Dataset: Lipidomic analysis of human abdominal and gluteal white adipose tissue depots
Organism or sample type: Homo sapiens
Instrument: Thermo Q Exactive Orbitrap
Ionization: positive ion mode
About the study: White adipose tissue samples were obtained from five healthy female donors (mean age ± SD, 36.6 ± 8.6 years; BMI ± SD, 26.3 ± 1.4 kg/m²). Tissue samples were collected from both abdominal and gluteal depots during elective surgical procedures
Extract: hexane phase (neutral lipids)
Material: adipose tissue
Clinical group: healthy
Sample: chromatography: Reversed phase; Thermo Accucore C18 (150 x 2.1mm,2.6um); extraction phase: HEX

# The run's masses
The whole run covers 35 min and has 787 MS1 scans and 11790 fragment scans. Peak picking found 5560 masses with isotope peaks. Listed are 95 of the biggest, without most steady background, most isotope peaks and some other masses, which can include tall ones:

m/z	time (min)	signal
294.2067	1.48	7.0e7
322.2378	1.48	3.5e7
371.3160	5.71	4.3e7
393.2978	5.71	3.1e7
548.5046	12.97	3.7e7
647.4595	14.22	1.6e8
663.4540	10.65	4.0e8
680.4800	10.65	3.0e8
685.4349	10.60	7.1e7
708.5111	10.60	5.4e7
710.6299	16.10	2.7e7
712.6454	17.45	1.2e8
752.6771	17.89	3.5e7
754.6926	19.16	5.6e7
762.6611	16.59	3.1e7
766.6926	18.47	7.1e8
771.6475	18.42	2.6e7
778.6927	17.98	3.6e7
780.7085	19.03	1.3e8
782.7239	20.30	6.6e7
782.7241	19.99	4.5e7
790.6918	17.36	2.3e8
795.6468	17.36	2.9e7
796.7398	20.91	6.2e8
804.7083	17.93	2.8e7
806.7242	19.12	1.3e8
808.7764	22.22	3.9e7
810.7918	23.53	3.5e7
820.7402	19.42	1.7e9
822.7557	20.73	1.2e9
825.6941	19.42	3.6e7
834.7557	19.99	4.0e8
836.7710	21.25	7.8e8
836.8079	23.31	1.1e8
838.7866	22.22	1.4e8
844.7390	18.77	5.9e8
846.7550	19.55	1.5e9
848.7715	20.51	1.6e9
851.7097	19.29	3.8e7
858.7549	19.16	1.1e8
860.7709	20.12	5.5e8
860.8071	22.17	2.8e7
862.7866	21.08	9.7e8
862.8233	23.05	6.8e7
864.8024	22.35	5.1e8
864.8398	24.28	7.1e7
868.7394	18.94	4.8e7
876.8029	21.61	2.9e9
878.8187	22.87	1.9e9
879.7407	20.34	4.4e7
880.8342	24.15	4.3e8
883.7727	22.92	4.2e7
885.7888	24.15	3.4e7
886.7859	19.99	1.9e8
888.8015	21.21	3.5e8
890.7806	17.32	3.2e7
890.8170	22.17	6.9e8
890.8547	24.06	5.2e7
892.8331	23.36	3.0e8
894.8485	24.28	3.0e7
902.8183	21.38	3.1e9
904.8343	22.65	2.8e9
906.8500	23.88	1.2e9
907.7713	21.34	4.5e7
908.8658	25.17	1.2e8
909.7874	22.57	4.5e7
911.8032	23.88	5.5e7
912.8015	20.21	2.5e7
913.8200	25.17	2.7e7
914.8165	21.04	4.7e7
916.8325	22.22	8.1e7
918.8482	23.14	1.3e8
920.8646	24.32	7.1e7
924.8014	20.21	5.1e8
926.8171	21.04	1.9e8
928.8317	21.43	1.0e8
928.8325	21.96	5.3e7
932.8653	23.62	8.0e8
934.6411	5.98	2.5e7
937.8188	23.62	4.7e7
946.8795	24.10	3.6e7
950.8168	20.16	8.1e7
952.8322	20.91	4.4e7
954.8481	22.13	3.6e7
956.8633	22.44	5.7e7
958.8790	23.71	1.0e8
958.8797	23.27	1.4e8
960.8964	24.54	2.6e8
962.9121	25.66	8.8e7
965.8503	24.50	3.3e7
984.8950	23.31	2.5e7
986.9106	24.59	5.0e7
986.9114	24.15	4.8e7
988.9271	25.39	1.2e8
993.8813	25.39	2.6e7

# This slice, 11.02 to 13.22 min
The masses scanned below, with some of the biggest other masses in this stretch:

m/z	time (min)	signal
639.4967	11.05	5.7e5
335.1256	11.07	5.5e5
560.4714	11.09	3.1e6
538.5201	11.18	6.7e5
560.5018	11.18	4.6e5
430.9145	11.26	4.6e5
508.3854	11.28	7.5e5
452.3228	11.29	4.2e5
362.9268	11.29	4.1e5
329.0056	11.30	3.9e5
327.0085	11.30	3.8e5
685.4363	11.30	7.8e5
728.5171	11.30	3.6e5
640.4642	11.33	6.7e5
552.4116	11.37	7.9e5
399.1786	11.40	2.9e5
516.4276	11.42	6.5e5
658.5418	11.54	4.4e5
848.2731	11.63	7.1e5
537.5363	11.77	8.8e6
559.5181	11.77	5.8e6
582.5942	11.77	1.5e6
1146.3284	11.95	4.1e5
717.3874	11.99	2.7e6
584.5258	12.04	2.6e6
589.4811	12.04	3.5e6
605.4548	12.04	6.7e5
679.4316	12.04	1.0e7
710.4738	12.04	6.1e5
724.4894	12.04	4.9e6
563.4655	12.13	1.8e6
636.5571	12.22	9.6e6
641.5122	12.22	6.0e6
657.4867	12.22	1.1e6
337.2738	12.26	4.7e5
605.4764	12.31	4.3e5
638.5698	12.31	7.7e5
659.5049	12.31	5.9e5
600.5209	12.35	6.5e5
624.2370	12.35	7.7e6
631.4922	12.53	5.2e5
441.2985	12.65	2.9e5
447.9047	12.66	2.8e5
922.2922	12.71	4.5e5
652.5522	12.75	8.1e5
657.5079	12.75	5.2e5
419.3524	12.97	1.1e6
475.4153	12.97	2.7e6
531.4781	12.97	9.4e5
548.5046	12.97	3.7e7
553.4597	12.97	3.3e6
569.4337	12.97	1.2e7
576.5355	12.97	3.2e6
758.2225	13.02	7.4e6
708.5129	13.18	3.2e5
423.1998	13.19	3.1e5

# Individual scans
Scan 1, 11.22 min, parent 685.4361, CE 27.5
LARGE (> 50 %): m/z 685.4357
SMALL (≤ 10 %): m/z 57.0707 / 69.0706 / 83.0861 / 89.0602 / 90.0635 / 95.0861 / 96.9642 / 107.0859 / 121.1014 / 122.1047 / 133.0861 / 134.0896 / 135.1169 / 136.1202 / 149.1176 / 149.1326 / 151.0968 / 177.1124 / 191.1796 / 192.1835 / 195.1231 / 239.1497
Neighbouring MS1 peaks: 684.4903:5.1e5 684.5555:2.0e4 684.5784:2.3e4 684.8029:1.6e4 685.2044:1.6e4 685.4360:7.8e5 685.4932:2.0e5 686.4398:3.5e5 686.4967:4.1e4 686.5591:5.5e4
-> The ion is C42H63NaO4P+. This ion alone may not settle the call.

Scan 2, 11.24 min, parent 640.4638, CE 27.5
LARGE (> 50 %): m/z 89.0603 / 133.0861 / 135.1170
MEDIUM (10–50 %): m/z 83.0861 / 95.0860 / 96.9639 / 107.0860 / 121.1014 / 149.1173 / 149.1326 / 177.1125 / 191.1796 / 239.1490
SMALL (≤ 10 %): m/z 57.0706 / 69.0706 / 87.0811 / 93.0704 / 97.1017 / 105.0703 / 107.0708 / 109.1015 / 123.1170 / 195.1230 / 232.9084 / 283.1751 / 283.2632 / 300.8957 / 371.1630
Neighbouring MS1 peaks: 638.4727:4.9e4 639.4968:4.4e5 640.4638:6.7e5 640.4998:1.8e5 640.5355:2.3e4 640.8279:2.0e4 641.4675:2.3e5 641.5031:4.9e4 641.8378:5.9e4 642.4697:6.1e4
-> Best ion formula, uncertain: C32H66NO11+. This spectrum alone may not be enough to confirm it. Confidence 0.79.
Peaks:
69.0706: C5H9+
83.0861: C6H11+
89.0603: C4H9O2+
93.0704: C7H9+
95.0860: C7H11+
107.0708: C4H11O3+
107.0860: C8H11+
109.1015: C8H13+
133.0861: C6H13O3+
149.1173: C7H17O3+
149.1326: C11H17+
177.1125: C8H17O4+
191.1796: C14H23+
195.1230: C8H19O5+
239.1490: C10H23O6+

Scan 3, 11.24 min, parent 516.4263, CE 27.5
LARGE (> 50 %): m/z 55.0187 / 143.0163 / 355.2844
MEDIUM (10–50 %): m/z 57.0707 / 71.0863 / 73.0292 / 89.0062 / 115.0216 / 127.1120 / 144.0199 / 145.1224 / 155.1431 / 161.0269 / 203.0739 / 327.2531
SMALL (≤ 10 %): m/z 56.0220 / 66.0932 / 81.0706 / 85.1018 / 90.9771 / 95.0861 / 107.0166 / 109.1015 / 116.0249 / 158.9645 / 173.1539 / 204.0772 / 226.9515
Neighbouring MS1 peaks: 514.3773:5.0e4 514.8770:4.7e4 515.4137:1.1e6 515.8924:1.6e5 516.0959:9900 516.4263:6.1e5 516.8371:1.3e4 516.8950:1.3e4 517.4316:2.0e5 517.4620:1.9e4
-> The ion is C29H58NO6+.

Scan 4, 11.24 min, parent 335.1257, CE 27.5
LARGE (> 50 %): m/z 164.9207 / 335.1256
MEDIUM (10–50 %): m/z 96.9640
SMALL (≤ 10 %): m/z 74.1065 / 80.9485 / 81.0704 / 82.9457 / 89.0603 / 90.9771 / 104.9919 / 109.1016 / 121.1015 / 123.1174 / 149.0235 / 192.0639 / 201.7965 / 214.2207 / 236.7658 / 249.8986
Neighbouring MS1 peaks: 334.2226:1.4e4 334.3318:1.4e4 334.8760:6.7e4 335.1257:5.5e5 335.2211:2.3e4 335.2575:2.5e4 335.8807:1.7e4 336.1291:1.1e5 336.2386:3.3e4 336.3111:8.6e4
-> The ion is C19H20NaO4+. This ion alone may not settle the call. Much of the strong signal is not assigned to this ion.

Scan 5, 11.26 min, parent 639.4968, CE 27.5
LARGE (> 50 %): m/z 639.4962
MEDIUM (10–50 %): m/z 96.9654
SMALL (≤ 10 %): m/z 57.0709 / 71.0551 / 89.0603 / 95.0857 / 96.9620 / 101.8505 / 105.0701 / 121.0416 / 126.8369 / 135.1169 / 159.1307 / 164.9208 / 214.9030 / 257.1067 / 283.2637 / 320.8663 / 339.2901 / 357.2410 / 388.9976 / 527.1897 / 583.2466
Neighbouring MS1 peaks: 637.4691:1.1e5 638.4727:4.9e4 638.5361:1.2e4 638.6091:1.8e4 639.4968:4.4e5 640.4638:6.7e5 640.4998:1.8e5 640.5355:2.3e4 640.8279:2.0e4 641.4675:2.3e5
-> Best ion formula, uncertain: C39H68NaO5+. This scan alone may not settle the call.

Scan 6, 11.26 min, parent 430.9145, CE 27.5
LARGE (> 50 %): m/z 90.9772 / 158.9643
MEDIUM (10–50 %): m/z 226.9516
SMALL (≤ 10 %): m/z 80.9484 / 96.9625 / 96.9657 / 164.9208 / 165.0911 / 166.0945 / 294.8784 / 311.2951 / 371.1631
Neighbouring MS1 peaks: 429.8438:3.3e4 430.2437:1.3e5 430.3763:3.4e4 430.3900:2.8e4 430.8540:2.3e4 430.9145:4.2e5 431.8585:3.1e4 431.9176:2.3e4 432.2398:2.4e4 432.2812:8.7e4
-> Likely salt cluster ion. Confidence 0.84.

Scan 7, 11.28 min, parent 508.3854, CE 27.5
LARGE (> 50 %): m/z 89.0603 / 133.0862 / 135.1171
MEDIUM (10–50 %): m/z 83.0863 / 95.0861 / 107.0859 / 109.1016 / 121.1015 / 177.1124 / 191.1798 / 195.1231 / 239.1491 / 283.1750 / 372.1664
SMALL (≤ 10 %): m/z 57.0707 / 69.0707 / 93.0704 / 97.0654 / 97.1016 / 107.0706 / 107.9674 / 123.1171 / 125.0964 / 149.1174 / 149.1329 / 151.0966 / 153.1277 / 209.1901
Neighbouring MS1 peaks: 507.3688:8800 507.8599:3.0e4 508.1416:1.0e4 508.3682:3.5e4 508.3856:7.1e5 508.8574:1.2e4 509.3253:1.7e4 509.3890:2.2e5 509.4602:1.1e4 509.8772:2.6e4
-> C26H54NO8+; most likely C26H50O8 as [M+NH4]+. No structure assigned. Confidence 0.77.
Peaks:
57.0707: C4H9+
69.0707: C5H9+
83.0863: C6H11+
89.0603: C4H9O2+
93.0704: C7H9+
95.0861: C7H11+
97.1016: C7H13+
107.0706: C4H11O3+
107.0859: C8H11+
109.1016: C8H13+
123.1171: C9H15+
133.0862: C6H13O3+
149.1174: C7H17O3+
149.1329: C11H17+
151.0966: C6H15O4+
153.1277: C10H17O+
177.1124: C8H17O4+
191.1798: C14H23+
195.1231: C8H19O5+
239.1491: C10H23O6+

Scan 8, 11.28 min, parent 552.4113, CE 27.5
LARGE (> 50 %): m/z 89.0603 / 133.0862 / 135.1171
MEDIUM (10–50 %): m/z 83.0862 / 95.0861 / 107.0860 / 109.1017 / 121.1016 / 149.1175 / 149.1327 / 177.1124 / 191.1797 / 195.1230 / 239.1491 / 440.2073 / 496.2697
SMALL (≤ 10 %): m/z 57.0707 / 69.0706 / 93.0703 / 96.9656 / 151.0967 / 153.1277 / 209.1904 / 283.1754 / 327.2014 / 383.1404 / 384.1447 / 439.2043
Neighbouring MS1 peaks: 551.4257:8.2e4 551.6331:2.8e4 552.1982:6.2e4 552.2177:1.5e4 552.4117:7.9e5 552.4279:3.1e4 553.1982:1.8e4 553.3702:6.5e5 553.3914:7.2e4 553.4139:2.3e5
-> Best ion formula, uncertain: C28H58NO9+. Confidence 0.64.
Peaks:
57.0707: C4H9+
69.0706: C5H9+
83.0862: C6H11+
89.0603: C4H9O2+
93.0703: C7H9+
95.0861: C7H11+
107.0860: C8H11+
109.1017: C8H13+
133.0862: C6H13O3+
149.1175: C7H17O3+
149.1327: C11H17+
151.0967: C6H15O4+
153.1277: C10H17O+
177.1124: C8H17O4+
191.1797: C14H23+
195.1230: C8H19O5+
209.1904: C14H25O+
239.1491: C10H23O6+
283.1754: C12H27O7+

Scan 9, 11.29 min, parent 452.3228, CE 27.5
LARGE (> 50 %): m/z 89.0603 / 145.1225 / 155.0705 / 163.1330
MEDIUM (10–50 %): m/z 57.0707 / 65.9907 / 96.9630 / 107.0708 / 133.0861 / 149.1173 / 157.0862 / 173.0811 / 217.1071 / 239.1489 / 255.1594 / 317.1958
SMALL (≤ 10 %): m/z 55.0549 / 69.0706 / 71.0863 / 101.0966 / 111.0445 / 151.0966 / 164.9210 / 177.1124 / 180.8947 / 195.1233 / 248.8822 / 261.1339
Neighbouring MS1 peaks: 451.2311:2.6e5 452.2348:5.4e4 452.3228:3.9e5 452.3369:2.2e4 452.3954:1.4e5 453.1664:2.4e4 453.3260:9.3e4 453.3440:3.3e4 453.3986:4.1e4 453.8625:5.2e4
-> [M+NH4]+ of C22H42O8, probably Bis[2-(2-butoxyethoxy)ethyl] hexandioate, CCCCOCCOCCOC(=O)CCCCC(=O)OCCOCCOCCCC. Confidence 0.72.
Candidates for C22H42O8 [M+NH4]+, with the chance of each:
Bis[2-(2-butoxyethoxy)ethyl] hexandioate, CCCCOCCOCCOC(=O)CCCCC(=O)OCCOCCOCCCC (72%)
not listed (28%)
Peaks:
57.0707: C4H9+ (piece *CCCC)
69.0706: C5H9+
71.0863: C5H11+
89.0603: C4H9O2+
101.0966: C6H13O+ (piece *CCOCCCC)
107.0708: C4H11O3+
111.0445: C6H7O2+
133.0861: C6H13O3+
145.1225: C8H17O2+ (piece *CCOCCOCCCC)
149.1173: C7H17O3+
151.0966: C6H15O4+
155.0705: C8H11O3+
157.0862: C8H13O3+
163.1330: C8H19O3+ (piece *OCCOCCOCCCC)
173.0811: C8H13O4+
177.1124: C8H17O4+
195.1233: C8H19O5+
217.1071: C10H17O5+
239.1489: C10H23O6+

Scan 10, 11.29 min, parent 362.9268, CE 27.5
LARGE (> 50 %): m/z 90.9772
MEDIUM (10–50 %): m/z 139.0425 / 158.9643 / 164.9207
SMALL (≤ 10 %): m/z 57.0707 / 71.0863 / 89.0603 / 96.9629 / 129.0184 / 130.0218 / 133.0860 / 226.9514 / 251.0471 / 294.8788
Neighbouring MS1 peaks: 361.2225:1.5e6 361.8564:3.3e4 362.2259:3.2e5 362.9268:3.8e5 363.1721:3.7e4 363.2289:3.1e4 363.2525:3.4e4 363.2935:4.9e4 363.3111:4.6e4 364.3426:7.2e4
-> Likely salt cluster ion. Confidence 0.94.

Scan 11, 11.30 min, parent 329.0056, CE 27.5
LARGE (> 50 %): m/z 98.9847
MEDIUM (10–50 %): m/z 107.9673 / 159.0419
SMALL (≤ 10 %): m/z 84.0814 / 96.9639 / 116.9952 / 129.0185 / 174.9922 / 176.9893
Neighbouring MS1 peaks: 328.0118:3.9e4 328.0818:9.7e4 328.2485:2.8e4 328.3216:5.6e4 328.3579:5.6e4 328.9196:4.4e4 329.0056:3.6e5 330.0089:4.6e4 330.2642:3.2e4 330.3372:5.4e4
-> Best ion formula, uncertain: C9H19Cl3O4P+. Confidence 0.86. Class: Organic phosphoric acids and derivatives. What was isolated is the M+2 isotope of that ion.

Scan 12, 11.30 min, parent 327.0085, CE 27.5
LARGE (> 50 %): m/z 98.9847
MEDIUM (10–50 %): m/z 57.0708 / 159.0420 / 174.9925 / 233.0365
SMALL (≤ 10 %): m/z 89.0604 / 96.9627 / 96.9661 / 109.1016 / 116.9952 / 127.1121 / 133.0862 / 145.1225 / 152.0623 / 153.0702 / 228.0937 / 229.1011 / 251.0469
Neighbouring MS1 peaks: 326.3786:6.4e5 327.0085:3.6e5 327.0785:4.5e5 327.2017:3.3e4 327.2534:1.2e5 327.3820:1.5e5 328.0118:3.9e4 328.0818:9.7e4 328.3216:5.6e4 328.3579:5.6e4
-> Best ion formula, uncertain: C9H19Cl3O4P+. The spectrum may be mixed.

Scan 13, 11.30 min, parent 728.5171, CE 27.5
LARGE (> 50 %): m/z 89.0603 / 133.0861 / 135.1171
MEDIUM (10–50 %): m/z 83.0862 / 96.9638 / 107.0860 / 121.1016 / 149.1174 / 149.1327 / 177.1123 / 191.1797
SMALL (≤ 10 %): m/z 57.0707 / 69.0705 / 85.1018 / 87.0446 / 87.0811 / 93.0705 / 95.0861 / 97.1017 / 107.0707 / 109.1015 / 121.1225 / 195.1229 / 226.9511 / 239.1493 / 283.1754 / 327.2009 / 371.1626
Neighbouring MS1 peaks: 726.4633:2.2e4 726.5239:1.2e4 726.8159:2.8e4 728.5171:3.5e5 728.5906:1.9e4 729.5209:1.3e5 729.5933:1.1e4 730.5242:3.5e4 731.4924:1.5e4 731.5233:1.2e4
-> Best ion formula, uncertain: C36H74NO13+. This spectrum alone may not be enough to confirm it. Confidence 0.81.
Candidates for C36H70O13 [M+NH4]+, with the chance of each:
CCCCCCCCCC(=O)OCCOCCOCCOCCOCCOCCOCCOCCOCCOCCOC(=O)CCCCC (12%)
CCCCC(CC)C(=O)OCCOCCOCCOCCOCCOCCOCCOCCOCCOCCOC(=O)C(CC)CCCC (8%)
CCCCCCCC(=O)OCCOCCOCCOCCOCCOCCOCCOCCOCCOCCOC(=O)C(CC)CCCC (4%)
not listed (76%)
Peaks:
57.0707: C4H9+
69.0705: C5H9+
83.0862: C6H11+
87.0446: C4H7O2+
89.0603: C4H9O2+
93.0705: C7H9+
95.0861: C7H11+
107.0707: C4H11O3+
107.0860: C8H11+
109.1015: C8H13+
133.0861: C6H13O3+
149.1174: C7H17O3+
149.1327: C11H17+
177.1123: C8H17O4+
191.1797: C14H23+
195.1229: C8H19O5+
239.1493: C10H23O6+
283.1754: C12H27O7+

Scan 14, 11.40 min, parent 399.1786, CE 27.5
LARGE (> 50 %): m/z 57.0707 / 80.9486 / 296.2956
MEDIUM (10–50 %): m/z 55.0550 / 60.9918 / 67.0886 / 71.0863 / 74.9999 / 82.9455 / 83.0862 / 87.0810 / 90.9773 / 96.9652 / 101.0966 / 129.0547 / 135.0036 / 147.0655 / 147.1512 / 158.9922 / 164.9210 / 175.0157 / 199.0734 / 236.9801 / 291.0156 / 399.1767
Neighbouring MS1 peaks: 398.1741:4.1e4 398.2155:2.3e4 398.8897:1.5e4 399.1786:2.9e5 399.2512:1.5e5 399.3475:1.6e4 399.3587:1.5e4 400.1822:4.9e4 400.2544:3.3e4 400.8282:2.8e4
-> The ion is C18H32KO7+. This ion alone may not settle the call.

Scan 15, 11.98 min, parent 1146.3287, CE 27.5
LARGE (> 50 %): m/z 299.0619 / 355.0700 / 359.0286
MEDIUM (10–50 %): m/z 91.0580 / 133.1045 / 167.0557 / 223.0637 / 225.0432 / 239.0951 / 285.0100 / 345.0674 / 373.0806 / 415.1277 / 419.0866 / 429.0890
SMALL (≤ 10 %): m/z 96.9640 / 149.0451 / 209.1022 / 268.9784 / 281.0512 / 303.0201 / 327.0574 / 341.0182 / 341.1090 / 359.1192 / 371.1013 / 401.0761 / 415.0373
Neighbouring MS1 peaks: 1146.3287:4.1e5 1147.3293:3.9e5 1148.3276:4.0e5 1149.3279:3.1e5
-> Likely siloxane background ion. Confidence 0.95.

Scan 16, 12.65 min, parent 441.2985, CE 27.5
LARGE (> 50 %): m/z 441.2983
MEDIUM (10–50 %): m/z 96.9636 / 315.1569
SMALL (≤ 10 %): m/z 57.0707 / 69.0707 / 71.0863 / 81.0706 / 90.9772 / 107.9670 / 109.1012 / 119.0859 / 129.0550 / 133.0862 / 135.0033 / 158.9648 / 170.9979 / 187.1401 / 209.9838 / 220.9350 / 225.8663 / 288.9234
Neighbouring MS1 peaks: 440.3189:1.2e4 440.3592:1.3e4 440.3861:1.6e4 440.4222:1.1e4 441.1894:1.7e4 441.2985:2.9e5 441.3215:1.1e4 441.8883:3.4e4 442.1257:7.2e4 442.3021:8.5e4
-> The ion is C26H42NaO4+. This ion alone may not settle the call.

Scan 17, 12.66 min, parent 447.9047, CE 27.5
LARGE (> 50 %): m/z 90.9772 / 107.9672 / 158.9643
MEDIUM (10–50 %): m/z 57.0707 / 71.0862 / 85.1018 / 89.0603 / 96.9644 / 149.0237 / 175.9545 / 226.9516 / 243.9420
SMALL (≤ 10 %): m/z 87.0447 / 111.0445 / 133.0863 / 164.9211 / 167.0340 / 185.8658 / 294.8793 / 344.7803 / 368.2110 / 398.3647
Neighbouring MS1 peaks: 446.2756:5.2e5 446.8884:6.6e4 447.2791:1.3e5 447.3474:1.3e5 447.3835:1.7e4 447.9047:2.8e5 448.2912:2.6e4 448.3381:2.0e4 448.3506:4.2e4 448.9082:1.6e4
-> Likely inorganic or metal-containing ion. Confidence 0.80.

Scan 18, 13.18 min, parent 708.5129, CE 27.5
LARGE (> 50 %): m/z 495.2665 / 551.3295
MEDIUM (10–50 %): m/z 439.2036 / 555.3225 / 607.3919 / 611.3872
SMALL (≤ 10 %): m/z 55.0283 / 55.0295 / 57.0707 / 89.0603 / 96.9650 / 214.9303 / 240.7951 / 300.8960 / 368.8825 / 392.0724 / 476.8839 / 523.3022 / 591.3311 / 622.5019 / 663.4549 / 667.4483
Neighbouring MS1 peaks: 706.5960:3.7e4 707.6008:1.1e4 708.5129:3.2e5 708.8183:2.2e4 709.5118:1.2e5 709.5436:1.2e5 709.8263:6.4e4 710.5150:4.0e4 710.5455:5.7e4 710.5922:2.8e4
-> Formula candidates: C44H71NO4P+ 0.15.

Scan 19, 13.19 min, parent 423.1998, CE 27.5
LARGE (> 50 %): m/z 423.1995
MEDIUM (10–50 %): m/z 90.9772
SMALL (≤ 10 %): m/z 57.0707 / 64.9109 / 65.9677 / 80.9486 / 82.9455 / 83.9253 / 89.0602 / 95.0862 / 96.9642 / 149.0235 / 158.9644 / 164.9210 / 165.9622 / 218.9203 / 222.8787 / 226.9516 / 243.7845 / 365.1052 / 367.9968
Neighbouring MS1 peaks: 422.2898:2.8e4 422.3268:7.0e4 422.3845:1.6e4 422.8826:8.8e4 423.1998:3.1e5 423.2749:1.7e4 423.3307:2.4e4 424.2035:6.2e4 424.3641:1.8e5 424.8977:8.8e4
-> The ion is C20H32NaO8+. This ion alone may not settle the call.

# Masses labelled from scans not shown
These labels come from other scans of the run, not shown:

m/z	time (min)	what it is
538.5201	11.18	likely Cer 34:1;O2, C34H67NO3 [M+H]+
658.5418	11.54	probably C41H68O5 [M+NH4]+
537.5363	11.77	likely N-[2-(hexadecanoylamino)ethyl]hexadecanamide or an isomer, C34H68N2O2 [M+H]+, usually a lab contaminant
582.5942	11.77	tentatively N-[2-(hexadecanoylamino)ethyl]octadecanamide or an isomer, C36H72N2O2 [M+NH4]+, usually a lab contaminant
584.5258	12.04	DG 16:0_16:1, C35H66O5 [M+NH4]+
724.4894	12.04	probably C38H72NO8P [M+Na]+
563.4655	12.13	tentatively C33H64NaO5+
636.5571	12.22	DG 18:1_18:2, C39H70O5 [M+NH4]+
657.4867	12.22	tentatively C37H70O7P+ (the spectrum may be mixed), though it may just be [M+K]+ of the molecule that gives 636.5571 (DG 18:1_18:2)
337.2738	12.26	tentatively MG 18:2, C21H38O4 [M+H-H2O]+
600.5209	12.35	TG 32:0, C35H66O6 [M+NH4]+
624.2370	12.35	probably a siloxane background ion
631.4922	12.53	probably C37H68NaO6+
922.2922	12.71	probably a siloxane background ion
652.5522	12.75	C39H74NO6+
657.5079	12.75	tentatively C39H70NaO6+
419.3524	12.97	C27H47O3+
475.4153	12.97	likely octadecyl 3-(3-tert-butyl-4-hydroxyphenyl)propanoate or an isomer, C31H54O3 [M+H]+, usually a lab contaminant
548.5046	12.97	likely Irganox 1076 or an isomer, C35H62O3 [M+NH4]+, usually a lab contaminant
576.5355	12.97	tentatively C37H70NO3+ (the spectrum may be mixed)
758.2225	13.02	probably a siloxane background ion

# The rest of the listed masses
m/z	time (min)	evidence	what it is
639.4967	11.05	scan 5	tentatively C39H68NaO5+
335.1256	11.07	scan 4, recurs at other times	probably C19H20NaO4+ (the spectrum may be mixed) (perhaps background, or a peak's tail)
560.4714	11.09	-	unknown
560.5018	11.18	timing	probably [M+Na]+ of the molecule that gives 538.5201 (likely Cer 34:1;O2)
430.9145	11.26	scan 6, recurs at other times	probably a salt cluster ion (perhaps background, or a peak's tail)
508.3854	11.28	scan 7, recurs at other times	probably C26H50O8 [M+NH4]+ (perhaps background, or a peak's tail)
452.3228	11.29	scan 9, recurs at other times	likely Bis[2-(2-butoxyethoxy)ethyl] hexandioate, C22H42O8 [M+NH4]+, usually a lab contaminant (perhaps background, or a peak's tail)
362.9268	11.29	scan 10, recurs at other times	probably a salt cluster ion (perhaps background, or a peak's tail)
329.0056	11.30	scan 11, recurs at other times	perhaps an isotope peak of C9H19Cl3O4P+ (perhaps background, or a peak's tail)
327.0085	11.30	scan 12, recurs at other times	tentatively C9H19Cl3O4P+ (the spectrum may be mixed) (perhaps background, or a peak's tail)
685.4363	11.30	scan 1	probably C42H63NaO4P+
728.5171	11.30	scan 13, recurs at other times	tentatively C36H74NO13+ (perhaps background, or a peak's tail)
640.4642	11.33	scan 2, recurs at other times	tentatively C32H66NO11+ (perhaps background, or a peak's tail)
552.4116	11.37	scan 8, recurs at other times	tentatively C28H58NO9+ (perhaps background, or a peak's tail)
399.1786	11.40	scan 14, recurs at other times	probably C18H32KO7+ (perhaps background, or a peak's tail)
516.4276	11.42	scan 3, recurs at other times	probably C29H58NO6+ (perhaps background, or a peak's tail)
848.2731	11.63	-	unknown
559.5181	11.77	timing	probably [M+Na]+ of the molecule that gives 537.5363 (likely N-[2-(hexadecanoylamino)ethyl]hexadecanamide or an isomer), usually a lab contaminant
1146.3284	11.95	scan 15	probably a siloxane background ion
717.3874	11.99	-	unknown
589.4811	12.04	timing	probably [M+Na]+ of the molecule that gives 584.5258 (DG 16:0_16:1)
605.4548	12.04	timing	probably [M+K]+ of the molecule that gives 584.5258 (DG 16:0_16:1)
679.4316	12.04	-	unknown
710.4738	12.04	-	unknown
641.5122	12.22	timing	probably [M+Na]+ of the molecule that gives 636.5571 (DG 18:1_18:2)
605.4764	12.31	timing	probably [M+Na]+ of the molecule that gives 600.5209 (TG 32:0)
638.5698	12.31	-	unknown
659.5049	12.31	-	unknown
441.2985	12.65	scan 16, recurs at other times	probably C26H42NaO4+ (perhaps background, or a peak's tail)
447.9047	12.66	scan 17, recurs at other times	probably an inorganic or metal-containing ion (perhaps background, or a peak's tail)
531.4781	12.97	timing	probably [M+H]+ of the molecule that gives 548.5046 (likely Irganox 1076 or an isomer), usually a lab contaminant
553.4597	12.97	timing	probably [M+Na]+ of the molecule that gives 548.5046 (likely Irganox 1076 or an isomer), usually a lab contaminant
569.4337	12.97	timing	probably [M+K]+ of the molecule that gives 548.5046 (likely Irganox 1076 or an isomer), usually a lab contaminant
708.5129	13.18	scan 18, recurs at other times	unknown (perhaps background, or a peak's tail)
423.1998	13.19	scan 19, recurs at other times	probably C20H32NaO8+ (perhaps background, or a peak's tail)

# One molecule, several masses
- At 11.18 min, 2 masses probably come from one molecule, likely Cer 34:1;O2 (C34H67NO3): 538.5201 [M+H]+ and 560.5018 [M+Na]+.
- At 11.77 min, 2 masses probably come from one molecule, likely N-[2-(hexadecanoylamino)ethyl]hexadecanamide or an isomer (C34H68N2O2), usually a lab contaminant: 537.5363 [M+H]+ and 559.5181 [M+Na]+.
- At 12.04 min, 3 masses probably come from one molecule, DG 16:0_16:1 (C35H66O5): 584.5258 [M+NH4]+, 589.4811 [M+Na]+ and 605.4548 [M+K]+.
- At 12.22 min, 2 masses probably come from one molecule, DG 18:1_18:2 (C39H70O5): 636.5571 [M+NH4]+ and 641.5122 [M+Na]+.
- At 12.35 min, 2 masses probably come from one molecule, TG 32:0 (C35H66O6): 600.5209 [M+NH4]+ and 605.4764 [M+Na]+.
- At 12.97 min, 4 masses probably come from one molecule, likely Irganox 1076 or an isomer (C35H62O3), usually a lab contaminant: 548.5046 [M+NH4]+, 531.4781 [M+H]+, 553.4597 [M+Na]+ and 569.4337 [M+K]+.